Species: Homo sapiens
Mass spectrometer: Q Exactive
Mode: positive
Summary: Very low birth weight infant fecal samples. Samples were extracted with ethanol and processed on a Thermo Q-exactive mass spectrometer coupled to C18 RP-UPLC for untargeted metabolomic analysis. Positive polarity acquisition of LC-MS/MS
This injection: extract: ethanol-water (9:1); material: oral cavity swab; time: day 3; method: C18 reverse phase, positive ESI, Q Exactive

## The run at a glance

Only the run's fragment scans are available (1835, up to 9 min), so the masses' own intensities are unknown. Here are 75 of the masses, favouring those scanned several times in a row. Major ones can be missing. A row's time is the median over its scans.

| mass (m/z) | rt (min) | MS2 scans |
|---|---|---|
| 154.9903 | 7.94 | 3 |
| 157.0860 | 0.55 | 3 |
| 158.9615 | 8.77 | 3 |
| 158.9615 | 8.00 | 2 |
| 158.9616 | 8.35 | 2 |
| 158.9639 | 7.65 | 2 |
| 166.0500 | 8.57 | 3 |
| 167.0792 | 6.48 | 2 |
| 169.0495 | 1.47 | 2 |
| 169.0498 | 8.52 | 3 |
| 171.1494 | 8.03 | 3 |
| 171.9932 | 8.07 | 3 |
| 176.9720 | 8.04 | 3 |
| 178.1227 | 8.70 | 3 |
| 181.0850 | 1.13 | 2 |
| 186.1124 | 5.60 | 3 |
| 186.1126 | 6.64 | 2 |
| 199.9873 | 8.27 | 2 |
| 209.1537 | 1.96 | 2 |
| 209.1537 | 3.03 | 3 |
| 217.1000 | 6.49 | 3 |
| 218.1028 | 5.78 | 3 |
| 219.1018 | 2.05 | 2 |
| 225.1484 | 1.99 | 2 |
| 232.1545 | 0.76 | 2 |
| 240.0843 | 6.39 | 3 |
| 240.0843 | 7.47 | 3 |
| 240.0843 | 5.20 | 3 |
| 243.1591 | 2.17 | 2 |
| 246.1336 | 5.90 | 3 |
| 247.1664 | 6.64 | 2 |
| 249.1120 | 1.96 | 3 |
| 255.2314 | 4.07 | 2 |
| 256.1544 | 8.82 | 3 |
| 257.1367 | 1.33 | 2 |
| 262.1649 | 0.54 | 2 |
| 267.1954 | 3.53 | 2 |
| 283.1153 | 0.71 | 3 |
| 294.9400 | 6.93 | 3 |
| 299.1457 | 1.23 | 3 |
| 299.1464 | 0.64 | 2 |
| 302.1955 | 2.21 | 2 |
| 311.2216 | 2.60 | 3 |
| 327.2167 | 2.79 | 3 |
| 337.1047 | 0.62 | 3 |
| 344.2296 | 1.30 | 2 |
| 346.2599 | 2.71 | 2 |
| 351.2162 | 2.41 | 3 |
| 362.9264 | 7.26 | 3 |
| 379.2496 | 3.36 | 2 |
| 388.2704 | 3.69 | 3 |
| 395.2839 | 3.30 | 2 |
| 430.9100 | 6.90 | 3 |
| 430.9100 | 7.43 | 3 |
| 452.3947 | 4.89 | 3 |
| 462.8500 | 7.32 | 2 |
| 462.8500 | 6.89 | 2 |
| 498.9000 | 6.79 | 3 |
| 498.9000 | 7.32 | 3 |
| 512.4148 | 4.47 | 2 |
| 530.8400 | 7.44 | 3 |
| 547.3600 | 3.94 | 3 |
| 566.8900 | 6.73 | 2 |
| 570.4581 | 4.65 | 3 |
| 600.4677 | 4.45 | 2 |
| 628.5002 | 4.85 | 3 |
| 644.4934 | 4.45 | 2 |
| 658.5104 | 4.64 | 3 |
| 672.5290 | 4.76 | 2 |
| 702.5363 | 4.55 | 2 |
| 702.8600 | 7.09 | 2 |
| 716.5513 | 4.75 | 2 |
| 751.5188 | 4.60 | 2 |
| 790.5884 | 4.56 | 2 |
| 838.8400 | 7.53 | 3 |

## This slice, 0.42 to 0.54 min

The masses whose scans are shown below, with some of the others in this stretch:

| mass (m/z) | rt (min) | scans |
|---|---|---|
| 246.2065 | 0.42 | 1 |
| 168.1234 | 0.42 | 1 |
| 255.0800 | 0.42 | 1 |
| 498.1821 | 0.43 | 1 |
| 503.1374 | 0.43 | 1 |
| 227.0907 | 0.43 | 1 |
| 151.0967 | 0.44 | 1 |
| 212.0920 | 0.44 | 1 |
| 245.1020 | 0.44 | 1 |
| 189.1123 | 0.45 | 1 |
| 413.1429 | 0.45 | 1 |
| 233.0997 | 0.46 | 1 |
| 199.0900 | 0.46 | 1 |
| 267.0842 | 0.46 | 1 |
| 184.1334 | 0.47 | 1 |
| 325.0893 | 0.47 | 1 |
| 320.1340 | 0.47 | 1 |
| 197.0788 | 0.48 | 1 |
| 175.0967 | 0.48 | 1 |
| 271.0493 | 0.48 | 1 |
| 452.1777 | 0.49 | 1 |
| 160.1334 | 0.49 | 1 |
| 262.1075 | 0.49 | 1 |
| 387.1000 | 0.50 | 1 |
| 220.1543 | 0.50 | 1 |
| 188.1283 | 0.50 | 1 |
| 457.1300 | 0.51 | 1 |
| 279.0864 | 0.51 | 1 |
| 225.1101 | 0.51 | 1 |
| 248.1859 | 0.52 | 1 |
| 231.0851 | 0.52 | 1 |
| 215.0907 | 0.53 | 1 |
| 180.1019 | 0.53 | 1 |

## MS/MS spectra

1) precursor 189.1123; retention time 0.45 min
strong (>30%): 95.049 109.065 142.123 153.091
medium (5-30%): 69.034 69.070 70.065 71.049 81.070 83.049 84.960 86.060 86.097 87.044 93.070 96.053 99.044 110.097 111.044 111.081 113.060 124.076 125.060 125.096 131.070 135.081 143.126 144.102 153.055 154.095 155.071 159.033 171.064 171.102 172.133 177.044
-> Neutral losses: 2 H2O to 153.091. Small ions: 110.097 C7H12N+, 87.044 C4H7O2+, 86.097 C5H12N+, 81.070 C6H9+, 70.065 C4H8N+, 69.070 C5H9+. Formula: undetermined. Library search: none.

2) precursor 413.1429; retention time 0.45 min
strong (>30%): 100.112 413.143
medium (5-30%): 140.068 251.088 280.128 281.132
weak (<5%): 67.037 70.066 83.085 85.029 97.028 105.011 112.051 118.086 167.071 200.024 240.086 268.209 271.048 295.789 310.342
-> Ion formula probably C17H26NaO10+. A better scan would help confirm this.

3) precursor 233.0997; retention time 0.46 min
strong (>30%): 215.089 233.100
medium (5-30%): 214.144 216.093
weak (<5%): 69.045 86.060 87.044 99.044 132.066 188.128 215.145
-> Ion formula probably C8H18NaO6+.
Fragment ions: 215.089: C8H16NaO5+ (loss of H2O) | 233.100: C8H18NaO6+ (precursor)

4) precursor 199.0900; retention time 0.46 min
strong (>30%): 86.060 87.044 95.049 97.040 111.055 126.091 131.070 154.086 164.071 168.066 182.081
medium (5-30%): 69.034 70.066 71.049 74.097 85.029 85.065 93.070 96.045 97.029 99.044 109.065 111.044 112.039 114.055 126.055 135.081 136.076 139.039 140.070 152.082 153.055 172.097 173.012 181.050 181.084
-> Small ions: 111.055 C5H7N2O+, 97.040 C4H5N2O+, 93.070 C7H9+, 86.060 C4H8NO+, 74.097 C4H12N+, 70.066 C4H8N+. Formula: undetermined. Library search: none.

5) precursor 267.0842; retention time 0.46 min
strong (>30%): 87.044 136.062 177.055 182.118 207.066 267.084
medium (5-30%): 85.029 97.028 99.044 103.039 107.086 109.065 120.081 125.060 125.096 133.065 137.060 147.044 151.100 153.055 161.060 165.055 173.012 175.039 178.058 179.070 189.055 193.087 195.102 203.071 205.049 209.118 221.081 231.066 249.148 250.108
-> Small ions: 120.081 C8H10N+, 107.086 C8H11+, 103.039 C4H7O3+, 87.044 C4H7O2+, 85.029 C4H5O2+. Formula: undetermined. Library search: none.

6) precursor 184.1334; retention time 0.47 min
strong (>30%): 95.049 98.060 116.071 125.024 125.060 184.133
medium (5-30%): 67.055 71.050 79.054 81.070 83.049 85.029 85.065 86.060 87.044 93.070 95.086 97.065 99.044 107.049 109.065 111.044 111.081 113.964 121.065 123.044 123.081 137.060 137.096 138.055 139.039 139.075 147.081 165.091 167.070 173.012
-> Ion C10H18NO2+, likely [M+H]+ of C10H17NO2; structure open.
Fragment ions: 67.055: C5H7+ | 71.050: C4H7O+ | 79.054: C6H7+ | 81.070: C6H9+ | 83.049: C5H7O+ | 85.029: C4H5O2+ (loss of C6H13N) | 85.065: C5H9O+ (loss of C5H9NO) | 86.060: C4H8NO+ (loss of C6H10O) | 87.044: C4H7O2+ (loss of C6H11N) | 93.070: C7H9+ (loss of C3H9NO2) | 95.049: C6H7O+ (loss of C4H11NO) | 95.086: C7H11+ (loss of C3H7NO2) | 97.065: C6H9O+ (loss of C4H9NO) | 98.060: C5H8NO+ (loss of C5H10O) | 99.044: C5H7O2+ (loss of C5H11N) | 107.049: C7H7O+ | 109.065: C7H9O+ (loss of C3H9NO) | 111.044: C6H7O2+ (loss of C4H11N) | 111.081: C7H11O+ (loss of C3H7NO) | 116.071: C5H10NO2+ (loss of C5H8) | 121.065: C8H9O+ | 125.060: C7H9O2+ (loss of C3H9N) | 137.096: C9H13O+ (loss of CH5NO) | 139.075: C8H11O2+ (loss of C2H7N) | 184.133: C10H18NO2+ (precursor)

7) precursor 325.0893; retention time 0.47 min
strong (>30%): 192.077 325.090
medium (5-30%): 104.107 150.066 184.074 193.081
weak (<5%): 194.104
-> Ion formula probably C13H18NaO8+.

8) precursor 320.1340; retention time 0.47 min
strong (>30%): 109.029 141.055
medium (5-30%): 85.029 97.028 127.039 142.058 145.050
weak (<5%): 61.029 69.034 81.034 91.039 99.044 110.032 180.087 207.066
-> Ion C13H22NO8+, likely [M+NH4]+ of C13H18O8; structure open.
Fragment ions: 85.029: C4H5O2+ | 97.028: C5H5O2+ | 109.029: C6H5O2+ | 127.039: C6H7O3+ | 141.055: C7H9O3+ | 145.050: C6H9O4+
Chance of each structure for C13H18O8 [M+NH4]+: 26% Methoxybenzenediol + O-Hex, COc1cc(O)ccc1OC1OC(CO)C(O)C(O)C1O | 13% COc1cc(O)cc(OC2OC(CO)C(O)C(O)C2O)c1 | 12% Tachioside, COc1cc(OC2OC(CO)C(O)C(O)C2O)ccc1O | 7% COc1ccc(O)c(OC2OC(CO)C(O)C(O)C2O)c1 | 6% COc1c(O)cccc1OC1OC(CO)C(O)C(O)C1O | 36% not listed

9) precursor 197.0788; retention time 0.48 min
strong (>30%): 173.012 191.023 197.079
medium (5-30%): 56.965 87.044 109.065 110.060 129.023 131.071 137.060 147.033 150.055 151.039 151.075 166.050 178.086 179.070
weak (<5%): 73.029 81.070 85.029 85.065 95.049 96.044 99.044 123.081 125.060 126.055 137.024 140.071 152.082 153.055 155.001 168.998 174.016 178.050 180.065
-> Ion formula probably C8H14NaO4+. A better scan would help confirm this.

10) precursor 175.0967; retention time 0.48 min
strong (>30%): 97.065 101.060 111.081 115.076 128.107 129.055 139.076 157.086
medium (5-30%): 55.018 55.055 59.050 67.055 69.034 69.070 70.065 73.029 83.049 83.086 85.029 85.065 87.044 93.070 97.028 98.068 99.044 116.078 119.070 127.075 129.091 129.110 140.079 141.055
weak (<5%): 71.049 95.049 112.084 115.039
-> Ion C8H15O4+, likely [M+H]+ of C8H14O4; structure open.
Fragment ions: 55.018: C3H3O+ | 55.055: C4H7+ | 59.050: C3H7O+ | 67.055: C5H7+ | 69.034: C4H5O+ | 69.070: C5H9+ | 71.049: C4H7O+ | 73.029: C3H5O2+ | 83.049: C5H7O+ (loss of C3H8O3) | 83.086: C6H11+ (loss of C2H4O4) | 85.029: C4H5O2+ (loss of C4H10O2) | 85.065: C5H9O+ (loss of C3H6O3) | 87.044: C4H7O2+ (loss of C4H8O2) | 93.070: C7H9+ | 95.049: C6H7O+ | 97.028: C5H5O2+ | 97.065: C6H9O+ (loss of C2H6O3) | 99.044: C5H7O2+ (loss of C3H8O2) | 101.060: C5H9O2+ (loss of C3H6O2) | 111.081: C7H11O+ (loss of CH2O2 + H2O) | 115.039: C5H7O3+ (loss of C3H8O) | 115.076: C6H11O2+ (loss of C2H4O2) | 119.070: C5H11O3+ (loss of C3H4O) | 127.075: C7H11O2+ (loss of CH4O2) | 129.055: C6H9O3+ (loss of C2H6O) | 129.091: C7H13O2+ (loss of CH2O2) | 139.076: C8H11O2+ (loss of 2 H2O) | 141.055: C7H9O3+ | 157.086: C8H13O3+ (loss of H2O)

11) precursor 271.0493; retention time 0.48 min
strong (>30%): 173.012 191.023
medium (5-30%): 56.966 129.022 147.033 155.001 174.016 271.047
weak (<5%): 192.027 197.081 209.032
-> Reads as metal adduct ion.

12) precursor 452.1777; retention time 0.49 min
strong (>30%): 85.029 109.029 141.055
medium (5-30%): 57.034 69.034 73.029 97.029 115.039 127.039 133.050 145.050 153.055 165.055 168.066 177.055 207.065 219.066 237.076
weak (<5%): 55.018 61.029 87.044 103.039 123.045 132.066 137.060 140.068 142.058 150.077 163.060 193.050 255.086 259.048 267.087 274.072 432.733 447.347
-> Ion C18H30NO12+, likely [M+NH4]+ of C18H26O12; structure open.
Fragment ions: 55.018: C3H3O+ | 57.034: C3H5O+ | 69.034: C4H5O+ | 73.029: C3H5O2+ | 85.029: C4H5O2+ | 97.029: C5H5O2+ | 109.029: C6H5O2+ | 115.039: C5H7O3+ | 127.039: C6H7O3+ | 133.050: C5H9O4+ | 141.055: C7H9O3+ | 145.050: C6H9O4+ | 153.055: C8H9O3+ | 165.055: C9H9O3+ | 168.066: C8H10NO3+ | 177.055: C10H9O3+ | 207.065: C11H11O4+ | 219.066: C12H11O4+ | 237.076: C12H13O5+

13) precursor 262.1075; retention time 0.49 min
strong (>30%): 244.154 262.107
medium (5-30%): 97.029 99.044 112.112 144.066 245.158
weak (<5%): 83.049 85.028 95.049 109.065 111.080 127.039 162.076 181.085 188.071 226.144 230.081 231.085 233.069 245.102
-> Composition C14H16NO4+; not identified further. A better scan would help confirm this. Some main peaks are unassigned, so the spectrum may be mixed.

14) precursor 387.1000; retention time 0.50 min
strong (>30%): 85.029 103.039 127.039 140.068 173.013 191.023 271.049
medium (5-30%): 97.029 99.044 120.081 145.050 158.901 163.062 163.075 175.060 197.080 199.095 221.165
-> Reads as metal adduct ion. A better scan would help confirm this.

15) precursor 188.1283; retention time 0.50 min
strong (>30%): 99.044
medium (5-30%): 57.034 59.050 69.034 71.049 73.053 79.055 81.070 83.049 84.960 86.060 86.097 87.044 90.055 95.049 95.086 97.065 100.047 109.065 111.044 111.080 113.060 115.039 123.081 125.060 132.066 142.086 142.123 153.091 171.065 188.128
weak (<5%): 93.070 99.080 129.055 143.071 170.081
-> Ion C9H18NO3+, likely [M+H]+ of C9H17NO3; structure open.
Fragment ions: 57.034: C3H5O+ | 59.050: C3H7O+ | 69.034: C4H5O+ | 71.049: C4H7O+ | 79.055: C6H7+ | 81.070: C6H9+ | 83.049: C5H7O+ | 86.060: C4H8NO+ | 86.097: C5H12N+ | 87.044: C4H7O2+ | 90.055: C3H8NO2+ (loss of C6H10O) | 93.070: C7H9+ | 95.049: C6H7O+ | 95.086: C7H11+ (loss of C2H7NO3) | 97.065: C6H9O+ (loss of C3H9NO2) | 99.044: C5H7O2+ (loss of C4H11NO) | 99.080: C6H11O+ (loss of C3H7NO2) | 109.065: C7H9O+ | 111.044: C6H7O2+ | 111.080: C7H11O+ (loss of C2H7NO2) | 113.060: C6H9O2+ (loss of C3H9NO) | 115.039: C5H7O3+ (loss of C4H11N) | 125.060: C7H9O2+ | 129.055: C6H9O3+ (loss of C3H9N) | 132.066: C5H10NO3+ (loss of C4H8) | 142.086: C7H12NO2+ (loss of C2H6O) | 142.123: C8H16NO+ (loss of CH2O2) | 143.071: C7H11O3+ (loss of C2H7N) | 153.091: C9H13O2+ (loss of H2O + NH3) | 188.128: C9H18NO3+ (precursor)

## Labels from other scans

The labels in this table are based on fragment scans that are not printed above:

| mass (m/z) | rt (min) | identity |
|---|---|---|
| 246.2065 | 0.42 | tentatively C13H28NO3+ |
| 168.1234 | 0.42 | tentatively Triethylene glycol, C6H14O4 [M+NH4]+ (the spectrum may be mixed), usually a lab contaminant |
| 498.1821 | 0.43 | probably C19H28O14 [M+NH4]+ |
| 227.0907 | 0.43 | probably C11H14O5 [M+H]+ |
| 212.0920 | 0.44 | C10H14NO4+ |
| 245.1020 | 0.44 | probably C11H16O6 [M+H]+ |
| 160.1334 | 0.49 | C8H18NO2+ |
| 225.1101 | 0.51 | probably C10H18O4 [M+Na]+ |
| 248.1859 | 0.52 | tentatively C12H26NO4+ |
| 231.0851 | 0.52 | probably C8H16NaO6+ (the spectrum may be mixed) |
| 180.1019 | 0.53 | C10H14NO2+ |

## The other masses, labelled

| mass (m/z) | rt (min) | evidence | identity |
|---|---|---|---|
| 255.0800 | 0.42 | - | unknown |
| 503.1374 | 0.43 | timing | probably [M+Na]+ of the molecule that gives 498.1821 (C19H28O14) |
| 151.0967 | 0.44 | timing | probably [M+H]+ of the molecule that gives 168.1234 (tentatively Triethylene glycol), usually a lab contaminant |
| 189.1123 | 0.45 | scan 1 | unknown |
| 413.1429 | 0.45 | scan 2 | tentatively C17H26NaO10+ |
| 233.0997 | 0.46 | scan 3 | tentatively C8H18NaO6+ |
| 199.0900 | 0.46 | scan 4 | unknown |
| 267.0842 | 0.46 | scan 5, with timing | probably [M+Na]+ of the molecule that gives 245.1020 (C11H16O6) |
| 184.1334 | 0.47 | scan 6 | probably C10H17NO2 [M+H]+ |
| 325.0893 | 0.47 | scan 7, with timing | probably [M+Na]+ of the molecule that gives 320.1340 (C13H18O8) |
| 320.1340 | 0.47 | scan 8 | probably C13H18O8 [M+NH4]+ |
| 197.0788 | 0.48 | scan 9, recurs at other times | tentatively C8H14NaO4+ (perhaps background, or a peak's tail) |
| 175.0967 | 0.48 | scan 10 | probably C8H14O4 [M+H]+ |
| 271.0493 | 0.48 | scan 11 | probably a metal adduct ion |
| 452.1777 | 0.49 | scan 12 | probably C18H26O12 [M+NH4]+ |
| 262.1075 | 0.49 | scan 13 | probably C14H16NO4+ (the spectrum may be mixed) |
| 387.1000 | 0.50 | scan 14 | probably a metal adduct ion |
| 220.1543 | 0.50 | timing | probably [M+NH4]+ of the molecule that gives 225.1101 (C10H18O4) |
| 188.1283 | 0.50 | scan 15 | probably C9H17NO3 [M+H]+ |
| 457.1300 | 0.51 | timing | probably [M+Na]+ of the molecule that gives 452.1777 (C18H26O12) |
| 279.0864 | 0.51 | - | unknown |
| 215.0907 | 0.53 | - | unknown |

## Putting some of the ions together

- At 0.42 min, 2 masses probably come from one molecule, tentatively Triethylene glycol (C6H14O4), usually a lab contaminant: 168.1234 [M+NH4]+ and 151.0967 [M+H]+.
- At 0.43 min, 2 masses probably come from one molecule, C19H28O14: 498.1821 [M+NH4]+ and 503.1374 [M+Na]+.
- At 0.44 min, 2 masses probably come from one molecule, C11H16O6: 245.1020 [M+H]+ and 267.0842 [M+Na]+.
- At 0.47 min, 2 masses probably come from one molecule, C13H18O8: 320.1340 [M+NH4]+ and 325.0893 [M+Na]+.
- At 0.49 min, 2 masses probably come from one molecule, C18H26O12: 452.1777 [M+NH4]+ and 457.1300 [M+Na]+.
- At 0.51 min, 2 masses probably come from one molecule, C10H18O4: 225.1101 [M+Na]+ and 220.1543 [M+NH4]+.